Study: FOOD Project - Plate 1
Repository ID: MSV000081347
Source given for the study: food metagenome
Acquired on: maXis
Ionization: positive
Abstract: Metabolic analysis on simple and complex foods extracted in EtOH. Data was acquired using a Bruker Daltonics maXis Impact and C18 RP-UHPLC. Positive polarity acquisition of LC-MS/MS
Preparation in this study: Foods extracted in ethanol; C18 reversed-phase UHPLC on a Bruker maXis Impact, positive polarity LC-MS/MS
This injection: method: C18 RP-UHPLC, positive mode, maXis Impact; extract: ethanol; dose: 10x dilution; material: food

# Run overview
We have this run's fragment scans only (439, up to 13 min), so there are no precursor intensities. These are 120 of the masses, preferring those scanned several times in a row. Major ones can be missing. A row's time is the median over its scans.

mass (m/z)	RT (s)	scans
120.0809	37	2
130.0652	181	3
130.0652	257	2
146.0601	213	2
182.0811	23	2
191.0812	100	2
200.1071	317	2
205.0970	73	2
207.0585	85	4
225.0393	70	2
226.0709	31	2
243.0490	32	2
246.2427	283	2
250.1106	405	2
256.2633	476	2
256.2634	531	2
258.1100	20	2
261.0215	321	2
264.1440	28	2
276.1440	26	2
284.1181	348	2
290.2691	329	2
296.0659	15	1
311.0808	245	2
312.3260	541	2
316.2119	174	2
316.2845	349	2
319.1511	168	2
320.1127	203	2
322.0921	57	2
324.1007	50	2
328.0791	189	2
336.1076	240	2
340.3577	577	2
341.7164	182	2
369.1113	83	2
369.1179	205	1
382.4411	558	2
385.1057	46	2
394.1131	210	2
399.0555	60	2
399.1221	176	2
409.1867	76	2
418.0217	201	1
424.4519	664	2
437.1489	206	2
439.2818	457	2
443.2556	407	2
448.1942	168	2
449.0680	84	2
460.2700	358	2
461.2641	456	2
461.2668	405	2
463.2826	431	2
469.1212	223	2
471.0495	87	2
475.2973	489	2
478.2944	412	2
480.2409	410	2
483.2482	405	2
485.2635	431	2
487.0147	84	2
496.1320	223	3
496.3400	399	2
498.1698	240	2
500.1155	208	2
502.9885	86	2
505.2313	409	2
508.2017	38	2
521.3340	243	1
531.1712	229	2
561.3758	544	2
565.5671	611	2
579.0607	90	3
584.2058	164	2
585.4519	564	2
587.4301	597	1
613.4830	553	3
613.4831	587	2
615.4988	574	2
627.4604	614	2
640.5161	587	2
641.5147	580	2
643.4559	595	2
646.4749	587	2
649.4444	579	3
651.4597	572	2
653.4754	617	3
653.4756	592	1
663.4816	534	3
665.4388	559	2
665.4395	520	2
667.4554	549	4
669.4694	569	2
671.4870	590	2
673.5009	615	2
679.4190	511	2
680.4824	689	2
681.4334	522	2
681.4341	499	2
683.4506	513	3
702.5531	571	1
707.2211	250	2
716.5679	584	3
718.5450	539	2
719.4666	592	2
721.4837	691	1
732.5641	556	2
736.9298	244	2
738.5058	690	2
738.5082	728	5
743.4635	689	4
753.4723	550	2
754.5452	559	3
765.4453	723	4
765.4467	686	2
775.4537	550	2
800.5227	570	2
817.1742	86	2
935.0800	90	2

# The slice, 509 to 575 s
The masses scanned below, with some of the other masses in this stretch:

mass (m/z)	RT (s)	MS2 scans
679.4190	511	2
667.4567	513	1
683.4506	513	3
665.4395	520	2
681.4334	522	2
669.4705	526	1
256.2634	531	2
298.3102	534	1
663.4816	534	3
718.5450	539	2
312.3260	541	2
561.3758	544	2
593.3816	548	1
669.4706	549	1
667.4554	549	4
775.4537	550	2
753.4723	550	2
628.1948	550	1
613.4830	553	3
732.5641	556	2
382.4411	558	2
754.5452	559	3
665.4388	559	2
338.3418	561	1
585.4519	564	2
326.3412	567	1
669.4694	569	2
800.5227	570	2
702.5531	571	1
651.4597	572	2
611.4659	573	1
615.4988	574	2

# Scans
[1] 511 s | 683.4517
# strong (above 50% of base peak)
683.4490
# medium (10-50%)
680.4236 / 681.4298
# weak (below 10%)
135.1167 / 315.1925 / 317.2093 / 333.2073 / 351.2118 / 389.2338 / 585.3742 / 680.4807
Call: Ion formula probably C39H64NaO8+. A better scan would help confirm this.

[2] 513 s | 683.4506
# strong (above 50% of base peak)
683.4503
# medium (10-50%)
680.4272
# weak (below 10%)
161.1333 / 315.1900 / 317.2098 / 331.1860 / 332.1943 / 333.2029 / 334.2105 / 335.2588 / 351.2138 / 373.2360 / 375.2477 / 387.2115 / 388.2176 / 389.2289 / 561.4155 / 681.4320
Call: Ion C39H64NaO8+, likely [M+Na]+ of C39H64O8; structure open.

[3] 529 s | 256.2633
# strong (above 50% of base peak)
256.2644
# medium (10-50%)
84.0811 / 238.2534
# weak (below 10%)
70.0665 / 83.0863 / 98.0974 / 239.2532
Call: Ion C16H34NO+, likely [M+H]+ of C16H33NO; structure open.
Peak formulas, by exact mass:
83.0863 C6H11+
84.0811 C5H10N+
98.0974 C6H12N+
238.2534 C16H32N+ (loss of H2O)
256.2644 C16H34NO+ (precursor)

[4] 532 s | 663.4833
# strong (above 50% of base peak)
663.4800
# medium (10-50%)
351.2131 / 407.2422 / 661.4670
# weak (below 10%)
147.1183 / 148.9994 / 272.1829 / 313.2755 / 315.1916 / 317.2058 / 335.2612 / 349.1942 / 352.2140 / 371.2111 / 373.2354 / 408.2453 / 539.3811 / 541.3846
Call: Ion C37H68NaO8+, likely [M+Na]+ of C37H68O8; structure open.

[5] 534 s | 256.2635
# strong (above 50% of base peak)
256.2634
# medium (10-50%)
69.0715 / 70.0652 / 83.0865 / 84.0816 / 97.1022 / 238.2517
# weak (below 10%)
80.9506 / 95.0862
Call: Ion C16H34NO+, likely [M+H]+ of C16H33NO; structure open. A better scan would help confirm this.
Peak formulas, by exact mass:
70.0652 C4H8N+
83.0865 C6H11+
84.0816 C5H10N+
95.0862 C7H11+
97.1022 C7H13+
256.2634 C16H34NO+ (precursor)

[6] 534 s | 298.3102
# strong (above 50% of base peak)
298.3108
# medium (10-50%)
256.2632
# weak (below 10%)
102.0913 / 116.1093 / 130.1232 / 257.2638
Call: Tentatively N-ethylheptadecanamide, CCCCCCCCCCCCCCCCC(=O)NCC or a related isomer (C19H39NO, [M+H]+).
Peak formulas, by exact mass:
102.0913 C5H12NO+
130.1232 C7H16NO+
256.2632 C16H34NO+ (loss of C3H6)
298.3108 C19H40NO+ (precursor)

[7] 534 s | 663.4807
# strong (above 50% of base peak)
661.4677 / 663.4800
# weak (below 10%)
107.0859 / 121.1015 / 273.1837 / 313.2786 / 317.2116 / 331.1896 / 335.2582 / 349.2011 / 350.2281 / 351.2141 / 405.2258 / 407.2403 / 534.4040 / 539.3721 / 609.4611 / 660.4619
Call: Ion C37H68NaO8+, likely [M+Na]+ of C37H68O8; structure open.

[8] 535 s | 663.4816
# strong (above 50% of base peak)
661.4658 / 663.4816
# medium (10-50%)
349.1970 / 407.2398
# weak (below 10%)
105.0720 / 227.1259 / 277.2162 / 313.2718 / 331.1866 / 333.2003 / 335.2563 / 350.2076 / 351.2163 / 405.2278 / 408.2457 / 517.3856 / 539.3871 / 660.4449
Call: Ion C37H68NaO8+, likely [M+Na]+ of C37H68O8; structure open.

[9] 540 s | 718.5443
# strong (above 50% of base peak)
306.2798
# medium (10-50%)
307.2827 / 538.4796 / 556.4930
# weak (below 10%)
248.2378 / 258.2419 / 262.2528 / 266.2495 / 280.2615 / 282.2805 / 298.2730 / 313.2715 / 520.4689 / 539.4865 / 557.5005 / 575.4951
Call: Ion C39H76NO10+, likely [M+H]+ of C39H75NO10; structure open.
Peak formulas, by exact mass:
262.2528 C18H32N+
282.2805 C18H36NO+
298.2730 C18H36NO2+
306.2798 C20H36NO+
556.4930 C33H66NO5+

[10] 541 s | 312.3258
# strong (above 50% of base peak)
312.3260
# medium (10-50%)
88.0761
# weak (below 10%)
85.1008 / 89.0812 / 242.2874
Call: Ion C20H42NO+, likely [M+H]+ of C20H41NO; structure open.
Possible structures for C20H41NO [M+H]+ (probability):
7% N-hexadecylbutanamide, CCCCCCCCCCCCCCCCNC(=O)CCC
4% N-hexadecyl-2-methylpropanamide, CCCCCCCCCCCCCCCCNC(=O)C(C)C
89% none of these
Peak formulas, by exact mass:
85.1008 C6H13+
88.0761 C4H10NO+
312.3260 C20H42NO+ (precursor)

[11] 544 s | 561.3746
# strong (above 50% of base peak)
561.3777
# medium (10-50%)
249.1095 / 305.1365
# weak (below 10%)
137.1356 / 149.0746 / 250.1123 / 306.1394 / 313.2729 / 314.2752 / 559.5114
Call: Ion formula probably C31H54NaO7+.
Peak formulas, by exact mass:
249.1095 C12H18NaO4+
305.1365 C15H22NaO5+
313.2729 C19H37O3+
561.3777 C31H54NaO7+ (precursor)

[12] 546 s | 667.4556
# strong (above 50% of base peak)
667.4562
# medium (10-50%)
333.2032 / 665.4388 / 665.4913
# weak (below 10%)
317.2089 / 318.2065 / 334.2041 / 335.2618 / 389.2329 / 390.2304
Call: Ion formula probably C39H64NaO7+.

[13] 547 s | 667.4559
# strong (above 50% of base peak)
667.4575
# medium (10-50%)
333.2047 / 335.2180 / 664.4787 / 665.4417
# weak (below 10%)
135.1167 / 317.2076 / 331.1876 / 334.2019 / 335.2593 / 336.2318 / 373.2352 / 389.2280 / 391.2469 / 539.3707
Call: Ion formula probably C39H64NaO7+. A better scan would help confirm this.
Possible structures for C39H64O7 [M+Na]+ (probability):
28% DG(9D3/9D3/0:0), CCCc1oc(CCCCCCCCC(=O)OCC(CO)OC(=O)CCCCCCCCc2oc(CCC)c(C)c2C)c(C)c1C
72% none of these
Peak formulas, by exact mass:
135.1167 C10H15+
317.2076 C18H30NaO3+
331.1876 C18H28NaO4+
335.2180 C18H32NaO4+
335.2593 C21H35O3+
373.2352 C21H34NaO4+
667.4575 C39H64NaO7+ (precursor)

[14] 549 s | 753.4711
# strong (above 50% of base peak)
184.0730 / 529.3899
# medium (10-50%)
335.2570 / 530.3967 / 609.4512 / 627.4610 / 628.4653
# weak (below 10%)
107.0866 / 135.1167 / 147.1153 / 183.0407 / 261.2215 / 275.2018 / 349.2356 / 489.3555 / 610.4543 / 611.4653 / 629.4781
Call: Low-mass fragments fit 135.1167 C10H15+. Formula: undetermined. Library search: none.

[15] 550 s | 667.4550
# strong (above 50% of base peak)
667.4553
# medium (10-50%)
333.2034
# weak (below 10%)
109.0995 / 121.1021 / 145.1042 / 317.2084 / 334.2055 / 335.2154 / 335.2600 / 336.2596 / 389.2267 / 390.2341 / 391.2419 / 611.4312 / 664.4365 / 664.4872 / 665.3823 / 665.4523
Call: Ion formula probably C39H64NaO7+. A better scan would help confirm this.
Possible structures for C39H64O7 [M+Na]+ (probability):
28% DG(9D3/9D3/0:0), CCCc1oc(CCCCCCCCC(=O)OCC(CO)OC(=O)CCCCCCCCc2oc(CCC)c(C)c2C)c(C)c1C
72% none of these
Peak formulas, by exact mass:
333.2034 C18H30NaO4+

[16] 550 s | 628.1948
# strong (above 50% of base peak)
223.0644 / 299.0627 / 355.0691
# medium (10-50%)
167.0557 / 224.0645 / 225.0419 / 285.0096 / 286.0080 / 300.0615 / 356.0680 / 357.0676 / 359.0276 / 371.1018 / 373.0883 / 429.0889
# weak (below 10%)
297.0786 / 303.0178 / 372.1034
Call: Reads as siloxane background ion.

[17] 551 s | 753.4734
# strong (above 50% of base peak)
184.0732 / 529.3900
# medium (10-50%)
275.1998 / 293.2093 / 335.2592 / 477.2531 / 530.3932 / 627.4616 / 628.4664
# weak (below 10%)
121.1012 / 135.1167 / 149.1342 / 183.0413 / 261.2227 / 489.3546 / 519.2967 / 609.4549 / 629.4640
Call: Low-mass fragments fit 135.1167 C10H15+, 121.1012 C9H13+. Formula: undetermined. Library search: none.

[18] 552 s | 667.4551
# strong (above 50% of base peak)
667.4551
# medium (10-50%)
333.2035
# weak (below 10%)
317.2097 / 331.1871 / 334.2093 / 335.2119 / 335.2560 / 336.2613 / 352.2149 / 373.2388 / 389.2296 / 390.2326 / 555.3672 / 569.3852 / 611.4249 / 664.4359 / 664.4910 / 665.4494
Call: Ion formula probably C39H64NaO7+.
Possible structures for C39H64O7 [M+Na]+ (probability):
9% DG(9D3/9D3/0:0), CCCc1oc(CCCCCCCCC(=O)OCC(CO)OC(=O)CCCCCCCCc2oc(CCC)c(C)c2C)c(C)c1C
91% none of these
Peak formulas, by exact mass:
317.2097 C18H30NaO3+
331.1871 C18H28NaO4+
333.2035 C18H30NaO4+
335.2560 C19H36NaO3+
373.2388 C23H33O4+
389.2296 C21H34NaO5+
569.3852 C35H53O6+

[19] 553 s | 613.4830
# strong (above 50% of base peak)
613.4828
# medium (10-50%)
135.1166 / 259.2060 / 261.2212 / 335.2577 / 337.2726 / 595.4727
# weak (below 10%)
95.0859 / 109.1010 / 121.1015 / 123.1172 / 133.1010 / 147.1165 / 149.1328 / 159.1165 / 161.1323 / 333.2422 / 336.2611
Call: Ion formula C39H65O5+; adduct and structure open. Likely class: Glycerolipids.
Peak formulas, by exact mass:
95.0859 C7H11+
109.1010 C8H13+
121.1015 C9H13+
123.1172 C9H15+
133.1010 C10H13+
135.1166 C10H15+
147.1165 C11H15+
149.1328 C11H17+
159.1165 C12H15+
161.1323 C12H17+
259.2060 C18H27O+
261.2212 C18H29O+
333.2422 C21H33O3+
335.2577 C21H35O3+
337.2726 C21H37O3+
595.4727 C39H63O4+ (loss of H2O)
613.4828 C39H65O5+ (precursor)

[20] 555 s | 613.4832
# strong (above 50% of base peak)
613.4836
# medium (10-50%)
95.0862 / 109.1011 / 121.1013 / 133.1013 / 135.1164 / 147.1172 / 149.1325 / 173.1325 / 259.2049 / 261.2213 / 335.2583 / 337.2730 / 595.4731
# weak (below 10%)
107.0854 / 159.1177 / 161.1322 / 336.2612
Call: Ion C39H65O5+, likely [M+H]+ of C39H64O5; structure open.
Peak formulas, by exact mass:
95.0862 C7H11+
107.0854 C8H11+
109.1011 C8H13+
121.1013 C9H13+
133.1013 C10H13+
135.1164 C10H15+
147.1172 C11H15+
149.1325 C11H17+
159.1177 C12H15+
161.1322 C12H17+
173.1325 C13H17+
259.2049 C18H27O+
261.2213 C18H29O+
335.2583 C21H35O3+
337.2730 C21H37O3+
595.4731 C39H63O4+ (loss of H2O)
613.4836 C39H65O5+ (precursor)

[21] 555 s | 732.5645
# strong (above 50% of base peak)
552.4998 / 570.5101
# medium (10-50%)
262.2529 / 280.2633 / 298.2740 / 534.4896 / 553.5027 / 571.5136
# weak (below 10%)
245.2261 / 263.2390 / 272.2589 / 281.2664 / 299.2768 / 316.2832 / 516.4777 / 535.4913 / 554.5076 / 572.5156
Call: Ion C40H78NO10+, likely [M+H]+ of C40H77NO10; structure open.
Peak formulas, by exact mass:
245.2261 C18H29+
262.2529 C18H32N+
272.2589 C16H34NO2+
280.2633 C18H34NO+
298.2740 C18H36NO2+
534.4896 C34H64NO3+
552.4998 C34H66NO4+
570.5101 C34H68NO5+

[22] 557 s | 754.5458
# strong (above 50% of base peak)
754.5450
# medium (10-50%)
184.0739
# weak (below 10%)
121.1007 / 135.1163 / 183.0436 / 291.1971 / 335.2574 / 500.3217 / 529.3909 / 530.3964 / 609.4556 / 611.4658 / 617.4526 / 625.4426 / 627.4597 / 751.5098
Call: Appears at about the same time as scan 21, and together they fit one molecule, C40H77NO10, as [M+H]+ there and [M+Na]+ here. From this scan alone: Low-mass fragments fit 135.1163 C10H15+, 121.1007 C9H13+. Formula: undetermined. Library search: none.

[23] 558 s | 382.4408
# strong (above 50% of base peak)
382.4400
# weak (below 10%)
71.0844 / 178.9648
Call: Ion formula C26H56N+; adduct and structure open. A better scan would help confirm this.

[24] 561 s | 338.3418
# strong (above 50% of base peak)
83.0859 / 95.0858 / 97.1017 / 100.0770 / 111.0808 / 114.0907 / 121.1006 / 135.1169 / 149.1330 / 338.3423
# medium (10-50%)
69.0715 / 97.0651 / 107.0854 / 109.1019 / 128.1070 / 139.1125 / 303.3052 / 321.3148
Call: Ion C22H44NO+, likely [M+H]+ of C22H43NO; structure open. Likely class: Fatty Acyls.
Peak formulas, by exact mass:
83.0859 C6H11+
95.0858 C7H11+
97.0651 C6H9O+
97.1017 C7H13+
107.0854 C8H11+
109.1019 C8H13+
111.0808 C7H11O+
114.0907 C6H12NO+
121.1006 C9H13+
128.1070 C7H14NO+
135.1169 C10H15+
139.1125 C9H15O+
149.1330 C11H17+
303.3052 C22H39+ (loss of H2O + NH3)
321.3148 C22H41O+ (loss of NH3)
338.3423 C22H44NO+ (precursor)

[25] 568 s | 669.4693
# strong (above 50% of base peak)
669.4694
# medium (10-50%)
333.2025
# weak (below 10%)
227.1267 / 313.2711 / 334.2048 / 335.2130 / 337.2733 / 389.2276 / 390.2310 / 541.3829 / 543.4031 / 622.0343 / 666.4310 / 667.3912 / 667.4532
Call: Ion formula probably C39H66NaO7+. This ion alone may not settle the call.

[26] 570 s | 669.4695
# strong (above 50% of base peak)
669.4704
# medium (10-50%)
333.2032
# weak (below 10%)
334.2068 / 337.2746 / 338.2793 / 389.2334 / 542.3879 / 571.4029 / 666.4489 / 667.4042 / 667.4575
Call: Ion formula probably C39H66NaO7+. This ion alone may not settle the call.
Peak formulas, by exact mass:
333.2032 C18H30NaO4+
337.2746 C21H37O3+
389.2334 C23H33O5+
669.4704 C39H66NaO7+ (precursor)

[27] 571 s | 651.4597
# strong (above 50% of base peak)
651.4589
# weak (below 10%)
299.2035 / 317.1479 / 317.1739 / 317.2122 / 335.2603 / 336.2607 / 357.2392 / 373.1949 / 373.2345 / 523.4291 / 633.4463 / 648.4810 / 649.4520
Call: Ion formula probably C39H64NaO6+.
Peak formulas, by exact mass:
317.1739 C19H25O4+
317.2122 C20H29O3+
357.2392 C21H34NaO3+
373.2345 C21H34NaO4+
633.4463 C39H62NaO5+ (loss of H2O)

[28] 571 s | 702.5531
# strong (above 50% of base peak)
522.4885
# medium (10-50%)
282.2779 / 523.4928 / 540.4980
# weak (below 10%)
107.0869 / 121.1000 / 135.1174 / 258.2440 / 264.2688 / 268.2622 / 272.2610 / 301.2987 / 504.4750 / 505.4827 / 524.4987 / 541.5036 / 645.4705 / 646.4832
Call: Tentatively the lipid HexCer 33:1;O3 (C39H75NO9, [M+H]+).
Peak formulas, by exact mass:
135.1174 C10H15+
258.2440 C15H32NO2+
264.2688 C18H34N+
522.4885 C33H64NO3+
540.4980 C33H66NO4+

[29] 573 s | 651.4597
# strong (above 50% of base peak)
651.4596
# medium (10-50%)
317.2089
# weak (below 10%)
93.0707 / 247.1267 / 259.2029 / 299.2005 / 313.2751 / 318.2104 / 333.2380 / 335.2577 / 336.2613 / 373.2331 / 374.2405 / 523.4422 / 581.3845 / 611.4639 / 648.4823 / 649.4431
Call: Ion formula probably C39H64NaO6+. A better scan would help confirm this.
Peak formulas, by exact mass:
93.0707 C7H9+
259.2029 C16H28NaO+
299.2005 C20H27O2+
313.2751 C19H37O3+
317.2089 C18H30NaO3+
335.2577 C21H35O3+
651.4596 C39H64NaO6+ (precursor)

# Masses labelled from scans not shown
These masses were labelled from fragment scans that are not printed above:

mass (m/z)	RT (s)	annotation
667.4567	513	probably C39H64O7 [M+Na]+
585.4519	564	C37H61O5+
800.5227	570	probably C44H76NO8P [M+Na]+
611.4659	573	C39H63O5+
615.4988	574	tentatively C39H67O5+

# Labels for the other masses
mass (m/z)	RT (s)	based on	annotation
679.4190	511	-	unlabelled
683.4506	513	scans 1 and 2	probably C39H64O8 [M+Na]+
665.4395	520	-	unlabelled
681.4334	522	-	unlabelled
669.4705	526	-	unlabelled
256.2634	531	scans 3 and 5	probably C16H33NO [M+H]+
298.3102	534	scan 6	tentatively N-ethylheptadecanamide or an isomer, C19H39NO [M+H]+, usually a lab contaminant
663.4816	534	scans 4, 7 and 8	probably C37H68O8 [M+Na]+
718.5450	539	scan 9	probably C39H75NO10 [M+H]+
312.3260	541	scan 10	probably C20H41NO [M+H]+
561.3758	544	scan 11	tentatively C31H54NaO7+
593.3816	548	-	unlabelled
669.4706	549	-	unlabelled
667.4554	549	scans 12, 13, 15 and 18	tentatively C39H64NaO7+
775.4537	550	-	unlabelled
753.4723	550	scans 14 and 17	unlabelled
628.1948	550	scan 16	probably a siloxane background ion
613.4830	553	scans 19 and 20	probably C39H64O5 [M+H]+
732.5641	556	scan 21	probably C40H77NO10 [M+H]+
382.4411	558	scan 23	probably C26H56N+
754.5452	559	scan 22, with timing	probably [M+Na]+ of the molecule that gives 732.5641 (C40H77NO10)
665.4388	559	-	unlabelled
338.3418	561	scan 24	probably C22H43NO [M+H]+
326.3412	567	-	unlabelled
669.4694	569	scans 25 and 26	tentatively C39H66NaO7+
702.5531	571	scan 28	tentatively HexCer 33:1;O3, C39H75NO9 [M+H]+
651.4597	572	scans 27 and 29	tentatively C39H64NaO6+

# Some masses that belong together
- At 556 s, 2 masses probably come from one molecule, C40H77NO10: 732.5641 [M+H]+ and 754.5452 [M+Na]+.